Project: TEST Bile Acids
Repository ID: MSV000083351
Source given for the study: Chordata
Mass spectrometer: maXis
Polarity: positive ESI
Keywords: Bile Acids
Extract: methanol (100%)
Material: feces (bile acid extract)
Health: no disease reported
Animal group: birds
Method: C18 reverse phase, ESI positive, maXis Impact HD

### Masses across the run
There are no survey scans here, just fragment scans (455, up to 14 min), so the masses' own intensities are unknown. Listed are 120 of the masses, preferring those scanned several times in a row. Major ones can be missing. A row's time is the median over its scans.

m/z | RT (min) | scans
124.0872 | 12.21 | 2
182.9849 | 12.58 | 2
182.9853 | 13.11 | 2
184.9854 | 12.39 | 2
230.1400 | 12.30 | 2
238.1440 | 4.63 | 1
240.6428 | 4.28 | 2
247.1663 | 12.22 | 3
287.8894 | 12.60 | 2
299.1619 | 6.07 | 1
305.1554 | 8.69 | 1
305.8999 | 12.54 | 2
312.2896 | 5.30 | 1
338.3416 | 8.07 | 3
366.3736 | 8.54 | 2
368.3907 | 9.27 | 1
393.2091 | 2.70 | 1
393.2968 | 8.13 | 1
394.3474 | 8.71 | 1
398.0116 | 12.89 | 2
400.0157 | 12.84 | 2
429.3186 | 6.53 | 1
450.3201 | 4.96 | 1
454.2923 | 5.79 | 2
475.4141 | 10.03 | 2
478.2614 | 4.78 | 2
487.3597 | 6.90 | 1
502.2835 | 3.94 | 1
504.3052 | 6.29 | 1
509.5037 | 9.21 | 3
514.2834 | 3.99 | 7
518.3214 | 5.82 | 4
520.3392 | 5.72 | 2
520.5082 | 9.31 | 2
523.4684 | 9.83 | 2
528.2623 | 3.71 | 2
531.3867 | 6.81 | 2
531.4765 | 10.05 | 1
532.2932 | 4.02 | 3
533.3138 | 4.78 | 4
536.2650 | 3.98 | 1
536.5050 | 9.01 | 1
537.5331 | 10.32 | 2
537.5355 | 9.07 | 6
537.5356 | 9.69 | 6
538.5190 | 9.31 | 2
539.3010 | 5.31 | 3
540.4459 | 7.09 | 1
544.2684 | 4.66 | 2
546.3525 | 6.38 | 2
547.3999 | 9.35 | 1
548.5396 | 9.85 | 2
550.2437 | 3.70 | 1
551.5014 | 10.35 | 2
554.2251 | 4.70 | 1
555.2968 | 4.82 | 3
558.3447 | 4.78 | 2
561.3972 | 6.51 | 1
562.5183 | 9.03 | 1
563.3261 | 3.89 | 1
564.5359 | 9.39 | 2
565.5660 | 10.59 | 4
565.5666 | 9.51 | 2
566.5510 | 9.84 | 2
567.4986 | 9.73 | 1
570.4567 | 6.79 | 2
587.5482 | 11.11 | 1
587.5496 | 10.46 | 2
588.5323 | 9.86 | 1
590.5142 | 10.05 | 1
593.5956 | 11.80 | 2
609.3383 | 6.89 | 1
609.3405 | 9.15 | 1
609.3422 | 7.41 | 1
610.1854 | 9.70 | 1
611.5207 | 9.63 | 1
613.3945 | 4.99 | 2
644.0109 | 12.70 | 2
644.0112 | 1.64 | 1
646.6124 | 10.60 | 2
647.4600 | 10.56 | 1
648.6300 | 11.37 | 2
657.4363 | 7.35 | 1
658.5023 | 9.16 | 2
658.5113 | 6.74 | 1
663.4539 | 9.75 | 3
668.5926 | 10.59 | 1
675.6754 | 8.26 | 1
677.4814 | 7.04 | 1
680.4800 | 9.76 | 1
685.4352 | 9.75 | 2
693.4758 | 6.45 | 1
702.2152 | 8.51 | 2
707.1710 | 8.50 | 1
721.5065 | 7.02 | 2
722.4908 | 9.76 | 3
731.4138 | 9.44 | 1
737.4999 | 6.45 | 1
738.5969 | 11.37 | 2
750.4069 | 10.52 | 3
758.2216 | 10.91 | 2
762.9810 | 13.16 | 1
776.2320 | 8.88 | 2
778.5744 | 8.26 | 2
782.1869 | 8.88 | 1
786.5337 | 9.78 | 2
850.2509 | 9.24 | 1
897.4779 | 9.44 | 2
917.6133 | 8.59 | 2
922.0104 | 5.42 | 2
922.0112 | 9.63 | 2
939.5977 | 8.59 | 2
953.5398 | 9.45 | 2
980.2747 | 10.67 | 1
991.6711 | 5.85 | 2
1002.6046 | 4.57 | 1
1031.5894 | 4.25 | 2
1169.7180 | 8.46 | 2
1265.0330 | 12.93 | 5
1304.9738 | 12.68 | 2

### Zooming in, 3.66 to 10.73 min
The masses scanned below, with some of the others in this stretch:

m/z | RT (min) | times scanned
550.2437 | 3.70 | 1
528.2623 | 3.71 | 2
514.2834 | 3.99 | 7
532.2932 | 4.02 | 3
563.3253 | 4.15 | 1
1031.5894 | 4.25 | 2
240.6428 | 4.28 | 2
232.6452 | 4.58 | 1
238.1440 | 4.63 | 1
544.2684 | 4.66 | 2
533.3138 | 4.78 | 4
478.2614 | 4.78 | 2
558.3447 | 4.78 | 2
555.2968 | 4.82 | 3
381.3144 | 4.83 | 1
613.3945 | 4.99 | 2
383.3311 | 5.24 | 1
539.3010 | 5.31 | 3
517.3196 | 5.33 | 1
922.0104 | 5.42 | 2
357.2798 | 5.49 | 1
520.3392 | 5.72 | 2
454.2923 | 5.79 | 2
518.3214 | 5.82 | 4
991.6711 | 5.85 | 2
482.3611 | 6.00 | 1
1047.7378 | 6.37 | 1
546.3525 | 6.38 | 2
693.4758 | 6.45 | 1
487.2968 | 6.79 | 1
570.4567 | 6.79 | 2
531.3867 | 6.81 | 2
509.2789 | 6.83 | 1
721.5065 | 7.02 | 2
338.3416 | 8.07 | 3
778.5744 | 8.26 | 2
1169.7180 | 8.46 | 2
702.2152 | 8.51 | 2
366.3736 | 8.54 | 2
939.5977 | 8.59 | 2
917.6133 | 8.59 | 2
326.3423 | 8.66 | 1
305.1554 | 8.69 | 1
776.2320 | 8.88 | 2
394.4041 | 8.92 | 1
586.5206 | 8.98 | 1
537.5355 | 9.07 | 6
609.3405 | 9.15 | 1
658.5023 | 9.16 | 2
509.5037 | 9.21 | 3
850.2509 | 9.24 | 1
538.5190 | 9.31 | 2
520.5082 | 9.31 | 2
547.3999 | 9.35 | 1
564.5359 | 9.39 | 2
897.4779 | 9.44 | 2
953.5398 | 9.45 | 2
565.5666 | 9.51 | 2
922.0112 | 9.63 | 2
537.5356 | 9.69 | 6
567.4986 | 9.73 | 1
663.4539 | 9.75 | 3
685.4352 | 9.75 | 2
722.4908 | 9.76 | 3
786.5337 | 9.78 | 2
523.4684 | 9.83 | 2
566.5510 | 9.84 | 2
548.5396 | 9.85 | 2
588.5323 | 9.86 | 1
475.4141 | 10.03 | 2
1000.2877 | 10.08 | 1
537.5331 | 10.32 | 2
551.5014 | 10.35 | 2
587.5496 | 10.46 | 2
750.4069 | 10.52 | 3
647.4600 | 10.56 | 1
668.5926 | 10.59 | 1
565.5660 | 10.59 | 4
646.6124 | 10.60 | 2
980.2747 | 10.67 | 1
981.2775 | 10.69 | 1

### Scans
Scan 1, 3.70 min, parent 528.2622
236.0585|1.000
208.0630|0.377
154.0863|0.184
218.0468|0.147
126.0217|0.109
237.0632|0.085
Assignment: C26H42NO8S+; most likely C26H41NO8S as [M+H]+. No structure assigned. Another ion of the same compound would help confirm this. Confidence 0.79.
Annotated peaks: 126.0217: C2H8NO3S+; 154.0863: C8H12NO2+; 208.0630: C7H14NO4S+; 236.0585: C8H14NO5S+

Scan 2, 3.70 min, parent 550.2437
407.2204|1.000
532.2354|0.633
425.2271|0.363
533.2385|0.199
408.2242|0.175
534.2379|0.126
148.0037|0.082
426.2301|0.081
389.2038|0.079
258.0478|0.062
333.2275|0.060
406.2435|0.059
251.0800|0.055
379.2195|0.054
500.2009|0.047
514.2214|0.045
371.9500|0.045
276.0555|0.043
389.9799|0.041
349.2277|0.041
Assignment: Comes out with scan 1, and the two masses fit one molecule, C26H41NO8S, as [M+H]+ there and [M+Na]+ here. That would make the ion C26H41NNaO8S+.
Annotated peaks: 333.2275: C17H33O6+; 406.2435: C19H36NO8+; 532.2354: C26H39NNaO7S+ loss of H2O

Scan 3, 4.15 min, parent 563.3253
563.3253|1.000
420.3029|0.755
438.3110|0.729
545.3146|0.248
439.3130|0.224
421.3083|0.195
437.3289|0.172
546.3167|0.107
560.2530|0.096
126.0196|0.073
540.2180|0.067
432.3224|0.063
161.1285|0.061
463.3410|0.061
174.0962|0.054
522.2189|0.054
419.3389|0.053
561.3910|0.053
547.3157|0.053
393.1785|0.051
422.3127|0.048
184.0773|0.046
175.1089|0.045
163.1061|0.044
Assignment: Losses from the precursor: H2O to 545.3146. Low-mass fragments fit 161.1285 C7H17N2O2+.

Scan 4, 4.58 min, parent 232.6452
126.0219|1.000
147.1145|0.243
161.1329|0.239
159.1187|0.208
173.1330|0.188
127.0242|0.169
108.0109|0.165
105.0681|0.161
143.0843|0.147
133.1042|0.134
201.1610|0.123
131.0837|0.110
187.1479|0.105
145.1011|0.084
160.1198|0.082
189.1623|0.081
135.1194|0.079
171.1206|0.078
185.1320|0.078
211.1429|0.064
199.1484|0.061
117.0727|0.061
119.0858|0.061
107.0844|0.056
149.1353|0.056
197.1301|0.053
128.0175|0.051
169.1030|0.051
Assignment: Unassigned.

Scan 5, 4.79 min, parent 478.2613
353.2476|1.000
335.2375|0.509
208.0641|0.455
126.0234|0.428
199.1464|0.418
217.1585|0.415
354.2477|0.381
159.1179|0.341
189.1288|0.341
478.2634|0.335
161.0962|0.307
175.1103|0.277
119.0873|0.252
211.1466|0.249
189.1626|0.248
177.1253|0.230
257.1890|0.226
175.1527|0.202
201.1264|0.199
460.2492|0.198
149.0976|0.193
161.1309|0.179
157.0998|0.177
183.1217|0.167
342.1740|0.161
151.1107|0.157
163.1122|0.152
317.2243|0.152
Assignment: Low-mass fragments fit 163.1122 C11H15O+. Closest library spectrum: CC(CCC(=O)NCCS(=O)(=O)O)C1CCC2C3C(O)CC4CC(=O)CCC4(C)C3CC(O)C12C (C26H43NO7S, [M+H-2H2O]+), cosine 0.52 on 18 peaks; too weak to name it.

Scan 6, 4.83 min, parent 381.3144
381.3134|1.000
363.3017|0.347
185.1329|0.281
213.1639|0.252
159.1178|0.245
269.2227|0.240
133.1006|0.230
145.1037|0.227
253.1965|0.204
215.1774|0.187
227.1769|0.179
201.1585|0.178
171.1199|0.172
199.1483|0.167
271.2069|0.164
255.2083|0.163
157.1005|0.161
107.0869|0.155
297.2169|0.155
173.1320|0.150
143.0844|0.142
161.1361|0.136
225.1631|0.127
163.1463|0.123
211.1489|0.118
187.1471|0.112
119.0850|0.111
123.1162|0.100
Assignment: Ion formula probably C27H41O+. Possibly formed in the source.

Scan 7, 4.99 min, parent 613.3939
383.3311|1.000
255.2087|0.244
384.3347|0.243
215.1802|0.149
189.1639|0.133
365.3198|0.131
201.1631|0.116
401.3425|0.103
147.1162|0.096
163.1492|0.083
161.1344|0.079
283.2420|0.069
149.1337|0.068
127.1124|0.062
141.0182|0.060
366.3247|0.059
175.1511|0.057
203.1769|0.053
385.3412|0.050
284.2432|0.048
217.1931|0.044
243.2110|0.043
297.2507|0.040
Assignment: C33H57O10+; most likely C33H56O10 as [M+H]+. No structure assigned. Confidence 0.87.
Annotated peaks: 127.1124: C8H15O+; 141.0182: C6H5O4+; 147.1162: C11H15+; 163.1492: C12H19+; 189.1639: C14H21+; 201.1631: C15H21+; 215.1802: C16H23+; 243.2110: C18H27+; 283.2420: C21H31+; 383.3311: C27H43O+; 401.3425: C27H45O2+

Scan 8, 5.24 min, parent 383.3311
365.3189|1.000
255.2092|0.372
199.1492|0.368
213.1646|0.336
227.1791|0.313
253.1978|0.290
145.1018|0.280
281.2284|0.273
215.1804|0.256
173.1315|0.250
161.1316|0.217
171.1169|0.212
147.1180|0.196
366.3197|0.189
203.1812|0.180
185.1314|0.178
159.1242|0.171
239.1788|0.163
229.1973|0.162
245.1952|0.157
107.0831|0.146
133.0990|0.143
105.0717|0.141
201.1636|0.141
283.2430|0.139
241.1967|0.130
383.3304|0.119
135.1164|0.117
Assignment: Ion formula probably C27H43O+. Possibly formed in the source. Confidence 0.89.
Annotated peaks: 135.1164: C10H15+; 145.1018: C11H13+; 161.1316: C12H17+; 171.1169: C13H15+; 199.1492: C15H19+; 201.1636: C15H21+; 213.1646: C16H21+; 215.1804: C16H23+; 227.1791: C17H23+; 239.1788: C18H23+; 283.2430: C21H31+; 365.3189: C27H41+ loss of H2O; 383.3304: C27H43O+ (precursor)

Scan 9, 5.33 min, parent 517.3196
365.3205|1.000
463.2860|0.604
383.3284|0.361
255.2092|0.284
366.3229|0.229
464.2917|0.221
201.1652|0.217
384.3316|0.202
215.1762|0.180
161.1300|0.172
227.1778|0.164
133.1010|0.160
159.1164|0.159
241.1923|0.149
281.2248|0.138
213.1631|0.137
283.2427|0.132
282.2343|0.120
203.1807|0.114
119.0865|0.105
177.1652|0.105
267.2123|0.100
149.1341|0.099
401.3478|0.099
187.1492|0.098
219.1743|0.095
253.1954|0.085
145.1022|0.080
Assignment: Composition C27H49O7S+; not identified further. A better scan would help confirm this.

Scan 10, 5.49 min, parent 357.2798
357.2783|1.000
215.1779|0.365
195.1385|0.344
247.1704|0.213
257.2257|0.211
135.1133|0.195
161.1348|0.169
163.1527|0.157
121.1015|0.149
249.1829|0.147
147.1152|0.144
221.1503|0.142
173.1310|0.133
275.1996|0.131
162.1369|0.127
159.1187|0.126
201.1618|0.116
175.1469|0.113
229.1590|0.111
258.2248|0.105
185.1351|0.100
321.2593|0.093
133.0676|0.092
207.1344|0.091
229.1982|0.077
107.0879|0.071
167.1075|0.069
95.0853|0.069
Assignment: Composition C24H37O2+; not identified further.

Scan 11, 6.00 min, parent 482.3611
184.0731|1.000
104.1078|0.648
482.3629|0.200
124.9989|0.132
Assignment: Likely the lipid LPC O-16:0 (C24H52NO6P, [M+H]+). Confidence 0.88.
Annotated peaks: 104.1078: C5H14NO+; 124.9989: C2H6O4P+; 184.0731: C5H15NO4P+; 482.3629: C24H53NO6P+ (precursor)

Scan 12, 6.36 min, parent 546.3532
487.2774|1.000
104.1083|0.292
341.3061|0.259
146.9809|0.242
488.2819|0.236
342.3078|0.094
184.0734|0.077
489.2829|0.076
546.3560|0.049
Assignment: [M+Na]+ of LPC 18:0, C26H54NO7P; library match, given at the level the spectrum supports.
Annotated peaks: 146.9809: C2H5NaO4P+; 341.3061: C21H41O3+; 487.2774: C23H45NaO7P+ loss of C3H9N; 546.3560: C26H54NNaO7P+ (precursor)

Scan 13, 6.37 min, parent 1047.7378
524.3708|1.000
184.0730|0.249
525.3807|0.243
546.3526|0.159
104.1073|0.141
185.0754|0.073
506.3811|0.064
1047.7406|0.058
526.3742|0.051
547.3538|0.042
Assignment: Appears at about the same time as scan 12, and together they fit one molecule, C26H54NO7P, as [M+Na]+ there and [2M+H]+ here. So this ion is probably C52H109N2O14P2+.

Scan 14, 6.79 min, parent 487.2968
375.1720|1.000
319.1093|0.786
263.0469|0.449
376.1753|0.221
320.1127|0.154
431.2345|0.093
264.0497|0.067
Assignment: Tentatively CC(C)(C)c1cc2c(c(C(C)(C)C)c1)OP(=O)(O)Oc1c(cc(C(C)(C)C)cc1C(C)(C)C)C2 (C29H43O4P, [M+H]+). Confidence 0.53.
Annotated peaks: 263.0469: C13H12O4P+; 319.1093: C17H20O4P+; 375.1720: C21H28O4P+; 431.2345: C25H36O4P+ loss of C4H8
Possible structures for C29H43O4P [M+H]+ (probability): CC(C)(C)c1cc2c(c(C(C)(C)C)c1)OP(=O)(O)Oc1c(cc(C(C)(C)C)cc1C(C)(C)C)C2: 53%; CC(C)(C)c1ccc2c(C(C)(C)C)c1Cc1c(C(C)(C)C)ccc(c1C(C)(C)C)OP(=O)(O)O2: 4%; COP1(=O)Oc2c(cc(C(C)(C)C)cc2C(C)(C)C)-c2cc(C(C)(C)C)cc(C(C)(C)C)c2O1: 4%; CC(C)(C)c1cc2c(c(C(C)(C)C)c1)Cc1c(cc(C(C)(C)C)cc1C(C)(C)C)OP(=O)(O)O2: 4%; something else: 35%

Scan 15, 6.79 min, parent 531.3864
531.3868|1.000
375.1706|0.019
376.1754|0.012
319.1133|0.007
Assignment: Composition C27H56NaO8+; not identified further. Another ion of the same compound would help confirm this.

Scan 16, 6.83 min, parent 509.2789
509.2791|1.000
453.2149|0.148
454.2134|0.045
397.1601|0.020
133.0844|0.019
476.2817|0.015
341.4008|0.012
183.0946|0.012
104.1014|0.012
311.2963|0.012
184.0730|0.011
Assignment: Appears at about the same time as scan 14, and the two masses fit one molecule, C29H43O4P, as [M+H]+ there and [M+Na]+ here. Tentatively CC(C)(C)c1cc2c(c(C(C)(C)C)c1)OP(=O)(O)Oc1c(cc(C(C)(C)C)cc1C(C)(C)C)C2 (C29H43O4P, [M+Na]+). Another ion of the same compound would help confirm this. Confidence 0.52.
Annotated peaks: 453.2149: C25H35NaO4P+ loss of C4H8; 509.2791: C29H43NaO4P+ (precursor)

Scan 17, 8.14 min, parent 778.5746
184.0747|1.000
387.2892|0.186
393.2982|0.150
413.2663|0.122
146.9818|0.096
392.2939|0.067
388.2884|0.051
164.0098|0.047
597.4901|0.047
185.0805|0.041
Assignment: Ion formula probably C45H81NO7P+.

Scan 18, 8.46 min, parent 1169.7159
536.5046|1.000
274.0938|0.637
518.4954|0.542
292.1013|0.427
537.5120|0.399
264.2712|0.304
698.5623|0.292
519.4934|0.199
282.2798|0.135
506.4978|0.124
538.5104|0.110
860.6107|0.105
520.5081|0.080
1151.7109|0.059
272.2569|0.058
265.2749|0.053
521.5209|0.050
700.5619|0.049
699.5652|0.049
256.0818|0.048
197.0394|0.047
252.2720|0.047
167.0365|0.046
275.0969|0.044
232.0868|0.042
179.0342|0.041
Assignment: Ion formula probably C57H105N2O22+. A better scan would help confirm this.

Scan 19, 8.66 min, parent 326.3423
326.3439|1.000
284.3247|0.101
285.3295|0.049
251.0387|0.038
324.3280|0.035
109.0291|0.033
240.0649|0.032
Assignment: Ion formula probably C21H44NO+. A better scan would help confirm this.

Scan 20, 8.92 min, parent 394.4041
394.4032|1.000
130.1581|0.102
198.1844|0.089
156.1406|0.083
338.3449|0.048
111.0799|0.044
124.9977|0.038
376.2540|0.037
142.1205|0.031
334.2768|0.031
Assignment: Ion formula probably C26H52NO+.

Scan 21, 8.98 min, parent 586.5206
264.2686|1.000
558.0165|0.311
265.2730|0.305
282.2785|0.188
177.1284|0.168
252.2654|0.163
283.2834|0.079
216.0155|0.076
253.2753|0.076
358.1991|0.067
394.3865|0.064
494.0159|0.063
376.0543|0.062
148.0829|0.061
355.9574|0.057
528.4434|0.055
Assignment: C38H68NO3+; most likely C38H67NO3 as [M+H]+. No structure assigned. A better scan would help confirm this. Confidence 0.88.
Annotated peaks: 177.1284: C12H17O+; 264.2686: C18H34N+; 282.2785: C18H36NO+; 528.4434: C34H58NO3+ loss of C4H10

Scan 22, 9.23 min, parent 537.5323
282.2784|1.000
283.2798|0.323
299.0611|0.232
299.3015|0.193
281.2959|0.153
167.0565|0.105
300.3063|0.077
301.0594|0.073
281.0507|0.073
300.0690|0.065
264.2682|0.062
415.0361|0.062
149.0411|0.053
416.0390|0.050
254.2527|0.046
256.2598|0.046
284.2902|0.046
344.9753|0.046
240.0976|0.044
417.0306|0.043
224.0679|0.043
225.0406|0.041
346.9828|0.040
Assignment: [M+H]+ of C34H68N2O2; a weak lead is N-[2-(hexadecanoylamino)ethyl]hexadecanamide, CCCCCCCCCCCCCCCC(=O)NCCNC(=O)CCCCCCCCCCCCCCC or something close to it. A better scan would help confirm this. Confidence 0.52.
Annotated peaks: 264.2682: C18H34N+; 281.2959: C18H37N2+; 282.2784: C18H36NO+

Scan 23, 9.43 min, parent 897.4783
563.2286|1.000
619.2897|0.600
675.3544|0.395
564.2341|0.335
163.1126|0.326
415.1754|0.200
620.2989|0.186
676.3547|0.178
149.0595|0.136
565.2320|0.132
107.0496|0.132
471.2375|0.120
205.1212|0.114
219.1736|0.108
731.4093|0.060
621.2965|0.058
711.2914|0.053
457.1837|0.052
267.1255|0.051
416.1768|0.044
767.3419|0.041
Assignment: Ion formula probably C53H69O12+. Confidence 0.57.
Annotated peaks: 107.0496: C7H7O+; 149.0595: C9H9O2+; 163.1126: C11H15O+; 219.1736: C15H23O+; 415.1754: C23H27O7+; 457.1837: C25H29O8+; 471.2375: C27H35O7+; 563.2286: C32H35O9+; 619.2897: C36H43O9+; 620.2989: C36H44O9+•; 675.3544: C40H51O9+; 731.4093: C51H55O4+; 767.3419: C45H51O11+
Possible structures for C53H68O12 [M+H]+ (probability): CC(C)(C)c1cc(CCC(=O)OCC(COC(=O)CCc2ccc(O)cc2)(COC(=O)CCc2ccc(O)cc2)COC(=O)CCc2cc(C(C)(C)C)c(O)c(C(C)(C)C)c2)ccc1O (in silico): 14%; something else: 86%

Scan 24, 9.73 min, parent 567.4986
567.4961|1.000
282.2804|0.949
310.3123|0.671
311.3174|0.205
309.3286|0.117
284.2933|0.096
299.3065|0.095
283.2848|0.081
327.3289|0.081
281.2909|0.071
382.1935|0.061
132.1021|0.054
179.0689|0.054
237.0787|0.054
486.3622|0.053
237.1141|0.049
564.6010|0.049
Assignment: Ion formula probably C35H67O5+. Another ion of the same compound would help confirm this. Much of the strong signal is not assigned to this ion.

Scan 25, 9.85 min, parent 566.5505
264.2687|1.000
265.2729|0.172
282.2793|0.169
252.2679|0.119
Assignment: Lipid: Cer 18:1;O2/18:0 (C36H71NO3, [M+H]+).
Annotated peaks: 252.2679: C17H34N+; 264.2687: C18H34N+; 282.2793: C18H36NO+

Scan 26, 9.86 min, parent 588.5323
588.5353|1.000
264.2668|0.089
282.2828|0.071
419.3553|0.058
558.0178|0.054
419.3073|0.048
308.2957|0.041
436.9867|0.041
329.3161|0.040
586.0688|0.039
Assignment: Elutes with scan 25, and together they fit one molecule, C36H71NO3, as [M+H]+ there and [M+Na]+ here. Likely the lipid Cer 36:1;O2 (C36H71NO3, [M+Na]+).

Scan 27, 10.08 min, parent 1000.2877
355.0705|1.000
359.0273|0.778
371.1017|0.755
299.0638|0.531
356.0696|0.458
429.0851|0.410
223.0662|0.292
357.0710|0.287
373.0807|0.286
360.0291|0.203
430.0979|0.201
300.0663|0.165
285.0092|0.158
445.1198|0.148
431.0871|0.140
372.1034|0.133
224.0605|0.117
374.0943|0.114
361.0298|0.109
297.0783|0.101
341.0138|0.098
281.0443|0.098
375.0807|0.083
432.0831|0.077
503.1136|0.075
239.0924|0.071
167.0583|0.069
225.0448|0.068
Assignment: Likely siloxane background ion. Confidence 0.95.

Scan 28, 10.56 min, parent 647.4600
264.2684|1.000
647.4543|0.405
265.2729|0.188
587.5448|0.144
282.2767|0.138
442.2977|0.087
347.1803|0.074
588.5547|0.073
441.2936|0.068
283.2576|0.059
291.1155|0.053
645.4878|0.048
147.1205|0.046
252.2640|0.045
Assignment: Ion formula probably C42H64O3P+. A better scan would help confirm this. Much of the strong signal is not assigned to this ion.

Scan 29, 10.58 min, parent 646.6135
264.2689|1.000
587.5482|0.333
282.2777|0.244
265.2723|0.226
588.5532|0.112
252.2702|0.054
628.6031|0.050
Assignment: The fragments point to ceramide: Cer 18:1;O2/24:2, C42H79NO3, [M+H]+.
Annotated peaks: 264.2689: C18H34N+; 628.6031: C42H78NO2+ loss of H2O

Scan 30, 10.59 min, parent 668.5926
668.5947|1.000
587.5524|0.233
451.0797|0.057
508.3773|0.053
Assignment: Comes out with scan 29, and together they fit one molecule, C42H79NO3, as [M+H]+ there and [M+Na]+ here. Likely the lipid Cer 42:3;O2 (C42H79NO3, [M+Na]+). Another ion of the same compound would help confirm this. Confidence 0.89.

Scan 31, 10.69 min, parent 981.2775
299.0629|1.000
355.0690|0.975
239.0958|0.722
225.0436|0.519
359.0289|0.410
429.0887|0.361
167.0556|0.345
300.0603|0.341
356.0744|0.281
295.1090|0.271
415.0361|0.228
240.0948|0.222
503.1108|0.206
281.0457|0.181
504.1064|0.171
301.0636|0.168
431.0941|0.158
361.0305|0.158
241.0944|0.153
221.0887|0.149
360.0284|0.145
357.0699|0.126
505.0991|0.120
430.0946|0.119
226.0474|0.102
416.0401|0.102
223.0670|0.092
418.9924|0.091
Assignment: Likely siloxane background ion. Confidence 0.95.

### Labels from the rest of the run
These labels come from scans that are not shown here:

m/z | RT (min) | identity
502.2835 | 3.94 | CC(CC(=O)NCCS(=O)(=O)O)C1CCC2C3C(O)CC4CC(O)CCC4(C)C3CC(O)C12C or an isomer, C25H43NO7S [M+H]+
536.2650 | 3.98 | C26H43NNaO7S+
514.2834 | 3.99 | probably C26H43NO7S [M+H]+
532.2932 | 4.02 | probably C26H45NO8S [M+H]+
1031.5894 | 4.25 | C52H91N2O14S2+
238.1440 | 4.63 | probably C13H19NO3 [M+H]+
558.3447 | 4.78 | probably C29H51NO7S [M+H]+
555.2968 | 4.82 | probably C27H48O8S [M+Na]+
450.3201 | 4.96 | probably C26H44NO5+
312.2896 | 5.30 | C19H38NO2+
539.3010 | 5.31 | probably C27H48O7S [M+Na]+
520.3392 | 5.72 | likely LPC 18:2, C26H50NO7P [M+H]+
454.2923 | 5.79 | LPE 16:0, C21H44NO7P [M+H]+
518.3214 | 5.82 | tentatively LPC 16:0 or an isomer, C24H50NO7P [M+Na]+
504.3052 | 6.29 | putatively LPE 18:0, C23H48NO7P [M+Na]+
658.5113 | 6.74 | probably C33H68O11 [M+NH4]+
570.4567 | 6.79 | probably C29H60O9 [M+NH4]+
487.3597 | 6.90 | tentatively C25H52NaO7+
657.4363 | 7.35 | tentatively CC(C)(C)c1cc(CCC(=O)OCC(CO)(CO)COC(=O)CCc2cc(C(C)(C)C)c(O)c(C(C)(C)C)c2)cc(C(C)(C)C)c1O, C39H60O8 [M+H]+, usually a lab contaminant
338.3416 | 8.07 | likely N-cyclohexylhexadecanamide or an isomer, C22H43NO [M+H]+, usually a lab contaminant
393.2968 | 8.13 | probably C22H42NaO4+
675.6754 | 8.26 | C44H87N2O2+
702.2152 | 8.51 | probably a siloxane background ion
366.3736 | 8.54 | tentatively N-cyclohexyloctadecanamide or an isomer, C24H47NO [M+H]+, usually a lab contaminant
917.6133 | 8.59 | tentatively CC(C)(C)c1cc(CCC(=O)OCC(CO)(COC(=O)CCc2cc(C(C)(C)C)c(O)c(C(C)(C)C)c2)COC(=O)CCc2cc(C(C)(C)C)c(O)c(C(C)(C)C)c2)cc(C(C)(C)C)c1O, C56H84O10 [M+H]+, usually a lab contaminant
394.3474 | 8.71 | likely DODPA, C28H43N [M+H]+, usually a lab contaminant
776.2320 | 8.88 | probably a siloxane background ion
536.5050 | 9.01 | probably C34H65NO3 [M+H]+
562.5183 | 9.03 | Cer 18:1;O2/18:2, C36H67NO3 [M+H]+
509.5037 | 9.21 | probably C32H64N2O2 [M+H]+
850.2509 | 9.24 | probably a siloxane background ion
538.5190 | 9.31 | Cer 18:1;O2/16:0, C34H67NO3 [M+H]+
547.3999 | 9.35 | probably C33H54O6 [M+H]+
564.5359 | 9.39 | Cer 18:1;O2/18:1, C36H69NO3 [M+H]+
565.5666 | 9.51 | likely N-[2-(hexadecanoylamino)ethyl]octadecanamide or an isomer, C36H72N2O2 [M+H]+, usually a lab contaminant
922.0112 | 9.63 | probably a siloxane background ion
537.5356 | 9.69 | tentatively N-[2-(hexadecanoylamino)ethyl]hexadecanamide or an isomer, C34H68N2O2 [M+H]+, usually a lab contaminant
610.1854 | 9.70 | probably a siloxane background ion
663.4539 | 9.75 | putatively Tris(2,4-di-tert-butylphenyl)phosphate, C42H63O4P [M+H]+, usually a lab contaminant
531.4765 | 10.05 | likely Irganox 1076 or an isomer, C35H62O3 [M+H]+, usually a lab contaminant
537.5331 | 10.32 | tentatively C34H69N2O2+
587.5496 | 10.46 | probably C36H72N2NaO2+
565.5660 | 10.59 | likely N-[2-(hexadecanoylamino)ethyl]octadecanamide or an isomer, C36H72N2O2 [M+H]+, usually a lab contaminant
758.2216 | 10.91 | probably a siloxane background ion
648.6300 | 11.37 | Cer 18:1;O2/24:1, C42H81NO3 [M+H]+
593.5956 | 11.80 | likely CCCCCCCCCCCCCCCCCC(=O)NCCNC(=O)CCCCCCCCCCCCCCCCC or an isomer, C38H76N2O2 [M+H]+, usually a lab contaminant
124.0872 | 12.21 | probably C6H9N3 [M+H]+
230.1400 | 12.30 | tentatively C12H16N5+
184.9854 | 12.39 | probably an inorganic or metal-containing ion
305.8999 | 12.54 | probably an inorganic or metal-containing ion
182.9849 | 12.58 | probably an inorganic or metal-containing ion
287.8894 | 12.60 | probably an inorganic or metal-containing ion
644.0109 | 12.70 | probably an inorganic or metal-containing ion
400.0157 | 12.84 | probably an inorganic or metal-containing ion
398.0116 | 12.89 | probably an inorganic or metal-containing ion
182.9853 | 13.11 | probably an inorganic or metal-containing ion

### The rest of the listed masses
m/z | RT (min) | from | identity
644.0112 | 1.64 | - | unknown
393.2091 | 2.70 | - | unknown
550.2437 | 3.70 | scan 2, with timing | probably [M+Na]+ of the molecule that gives 528.2623 (C26H41NO8S)
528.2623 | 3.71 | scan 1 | probably C26H41NO8S [M+H]+
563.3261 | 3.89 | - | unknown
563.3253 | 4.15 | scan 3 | unknown
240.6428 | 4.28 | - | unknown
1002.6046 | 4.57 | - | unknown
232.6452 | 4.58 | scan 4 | unknown
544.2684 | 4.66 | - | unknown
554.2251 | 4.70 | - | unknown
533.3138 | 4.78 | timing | probably [M+H]+ of the molecule that gives 555.2968 (C27H48O8S)
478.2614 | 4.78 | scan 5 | unknown
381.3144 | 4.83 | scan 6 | tentatively C27H41O+
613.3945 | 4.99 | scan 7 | probably C33H56O10 [M+H]+
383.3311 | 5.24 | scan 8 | tentatively C27H43O+
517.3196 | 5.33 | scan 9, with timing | probably [M+H]+ of the molecule that gives 539.3010 (C27H48O7S)
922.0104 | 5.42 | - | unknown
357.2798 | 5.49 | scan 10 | probably C24H37O2+
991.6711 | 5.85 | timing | probably [2M+H]+ of the molecule that gives 518.3214 (tentatively LPC 16:0 or an isomer)
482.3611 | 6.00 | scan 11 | likely LPC O-16:0, C24H52NO6P [M+H]+
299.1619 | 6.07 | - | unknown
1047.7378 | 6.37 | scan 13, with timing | probably [2M+H]+ of the molecule that gives 546.3525 (putatively LPC 18:0)
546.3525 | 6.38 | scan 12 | putatively LPC 18:0, C26H54NO7P [M+Na]+
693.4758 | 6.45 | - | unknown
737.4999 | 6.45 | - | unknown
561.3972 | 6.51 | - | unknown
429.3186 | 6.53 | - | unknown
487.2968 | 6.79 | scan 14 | tentatively CC(C)(C)c1cc2c(c(C(C)(C)C)c1)OP(=O)(O)Oc1c(cc(C(C)(C)C)cc1C(C)(C)C)C2, C29H43O4P [M+H]+, usually a lab contaminant
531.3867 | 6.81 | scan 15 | probably C27H56NaO8+
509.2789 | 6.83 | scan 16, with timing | probably [M+Na]+ of the molecule that gives 487.2968 (C29H43O4P), usually a lab contaminant
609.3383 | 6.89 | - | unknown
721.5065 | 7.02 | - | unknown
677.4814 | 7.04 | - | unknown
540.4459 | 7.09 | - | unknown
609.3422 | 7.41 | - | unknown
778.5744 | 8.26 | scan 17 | tentatively C45H81NO7P+
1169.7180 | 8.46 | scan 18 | tentatively C57H105N2O22+
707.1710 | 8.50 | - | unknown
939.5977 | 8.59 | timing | probably [M+Na]+ of the molecule that gives 917.6133 (C56H84O10), usually a lab contaminant
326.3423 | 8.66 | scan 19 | tentatively C21H44NO+
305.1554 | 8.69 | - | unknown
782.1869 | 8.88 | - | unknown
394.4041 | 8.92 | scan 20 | tentatively C26H52NO+
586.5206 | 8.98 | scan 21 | probably C38H67NO3 [M+H]+
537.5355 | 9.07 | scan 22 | tentatively N-[2-(hexadecanoylamino)ethyl]hexadecanamide or an isomer, C34H68N2O2 [M+H]+, usually a lab contaminant
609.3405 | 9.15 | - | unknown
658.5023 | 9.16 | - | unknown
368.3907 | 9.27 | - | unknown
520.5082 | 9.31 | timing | probably [M+H-H2O]+ of the molecule that gives 538.5190 (Cer 18:1;O2/16:0)
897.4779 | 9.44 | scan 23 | tentatively C53H69O12+
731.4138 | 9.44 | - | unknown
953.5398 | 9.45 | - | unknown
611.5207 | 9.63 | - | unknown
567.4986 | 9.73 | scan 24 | tentatively C35H67O5+ (the spectrum may be mixed)
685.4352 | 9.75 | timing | probably [M+Na]+ of the molecule that gives 663.4539 (putatively Tris(2,4-di-tert-butylphenyl)phosphate), usually a lab contaminant
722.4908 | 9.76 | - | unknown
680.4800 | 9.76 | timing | probably [M+NH4]+ of the molecule that gives 663.4539 (putatively Tris(2,4-di-tert-butylphenyl)phosphate), usually a lab contaminant
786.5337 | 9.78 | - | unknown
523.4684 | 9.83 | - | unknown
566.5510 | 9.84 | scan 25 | Cer 18:1;O2/18:0, C36H71NO3 [M+H]+
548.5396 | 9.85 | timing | probably [M+H-H2O]+ of the molecule that gives 566.5510 (Cer 18:1;O2/18:0)
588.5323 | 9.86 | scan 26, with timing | probably [M+Na]+ of the molecule that gives 566.5510 (Cer 18:1;O2/18:0)
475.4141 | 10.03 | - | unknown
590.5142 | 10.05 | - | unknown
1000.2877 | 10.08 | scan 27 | probably a siloxane background ion
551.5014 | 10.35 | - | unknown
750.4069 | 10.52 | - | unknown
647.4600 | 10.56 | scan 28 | tentatively C42H64O3P+ (the spectrum may be mixed)
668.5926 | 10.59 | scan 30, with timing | probably [M+Na]+ of the molecule that gives 646.6124 (Cer 18:1;O2/24:2)
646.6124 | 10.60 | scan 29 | Cer 18:1;O2/24:2, C42H79NO3 [M+H]+
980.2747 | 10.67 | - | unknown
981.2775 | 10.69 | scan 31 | probably a siloxane background ion
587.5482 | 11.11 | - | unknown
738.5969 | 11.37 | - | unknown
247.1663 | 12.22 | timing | probably [2M+H]+ of the molecule that gives 124.0872 (C6H9N3)
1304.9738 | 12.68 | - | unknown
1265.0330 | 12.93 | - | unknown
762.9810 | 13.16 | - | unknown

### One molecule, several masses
- At 3.71 min, 2 masses probably come from one molecule, C26H41NO8S: 528.2623 [M+H]+ and 550.2437 [M+Na]+.
- At 4.82 min, 2 masses probably come from one molecule, C27H48O8S: 555.2968 [M+Na]+ and 533.3138 [M+H]+.
- At 5.31 min, 2 masses probably come from one molecule, C27H48O7S: 539.3010 [M+Na]+ and 517.3196 [M+H]+.
- At 5.82 min, 2 masses probably come from one molecule, tentatively LPC 16:0 or an isomer (C24H50NO7P): 518.3214 [M+Na]+ and 991.6711 [2M+H]+.
- At 6.38 min, 2 masses probably come from one molecule, putatively LPC 18:0 (C26H54NO7P): 546.3525 [M+Na]+ and 1047.7378 [2M+H]+.
- At 6.79 min, 2 masses probably come from one molecule, tentatively CC(C)(C)c1cc2c(c(C(C)(C)C)c1)OP(=O)(O)Oc1c(cc(C(C)(C)C)cc1C(C)(C)C)C2 (C29H43O4P), usually a lab contaminant: 487.2968 [M+H]+ and 509.2789 [M+Na]+.
- At 8.59 min, 2 masses probably come from one molecule, tentatively CC(C)(C)c1cc(CCC(=O)OCC(CO)(COC(=O)CCc2cc(C(C)(C)C)c(O)c(C(C)(C)C)c2)COC(=O)CCc2cc(C(C)(C)C)c(O)c(C(C)(C)C)c2)cc(C(C)(C)C)c1O (C56H84O10), usually a lab contaminant: 917.6133 [M+H]+ and 939.5977 [M+Na]+.
- At 9.31 min, 2 masses probably come from one molecule, Cer 18:1;O2/16:0 (C34H67NO3): 538.5190 [M+H]+ and 520.5082 [M+H-H2O]+.
- At 9.75 min, 3 masses probably come from one molecule, putatively Tris(2,4-di-tert-butylphenyl)phosphate (C42H63O4P), usually a lab contaminant: 663.4539 [M+H]+, 685.4352 [M+Na]+ and 680.4800 [M+NH4]+.
- At 9.84 min, 3 masses probably come from one molecule, Cer 18:1;O2/18:0 (C36H71NO3): 566.5510 [M+H]+, 588.5323 [M+Na]+ and 548.5396 [M+H-H2O]+.
- At 10.60 min, 2 masses probably come from one molecule, Cer 18:1;O2/24:2 (C42H79NO3): 646.6124 [M+H]+ and 668.5926 [M+Na]+.
- At 12.21 min, 2 masses probably come from one molecule, C6H9N3: 124.0872 [M+H]+ and 247.1663 [2M+H]+.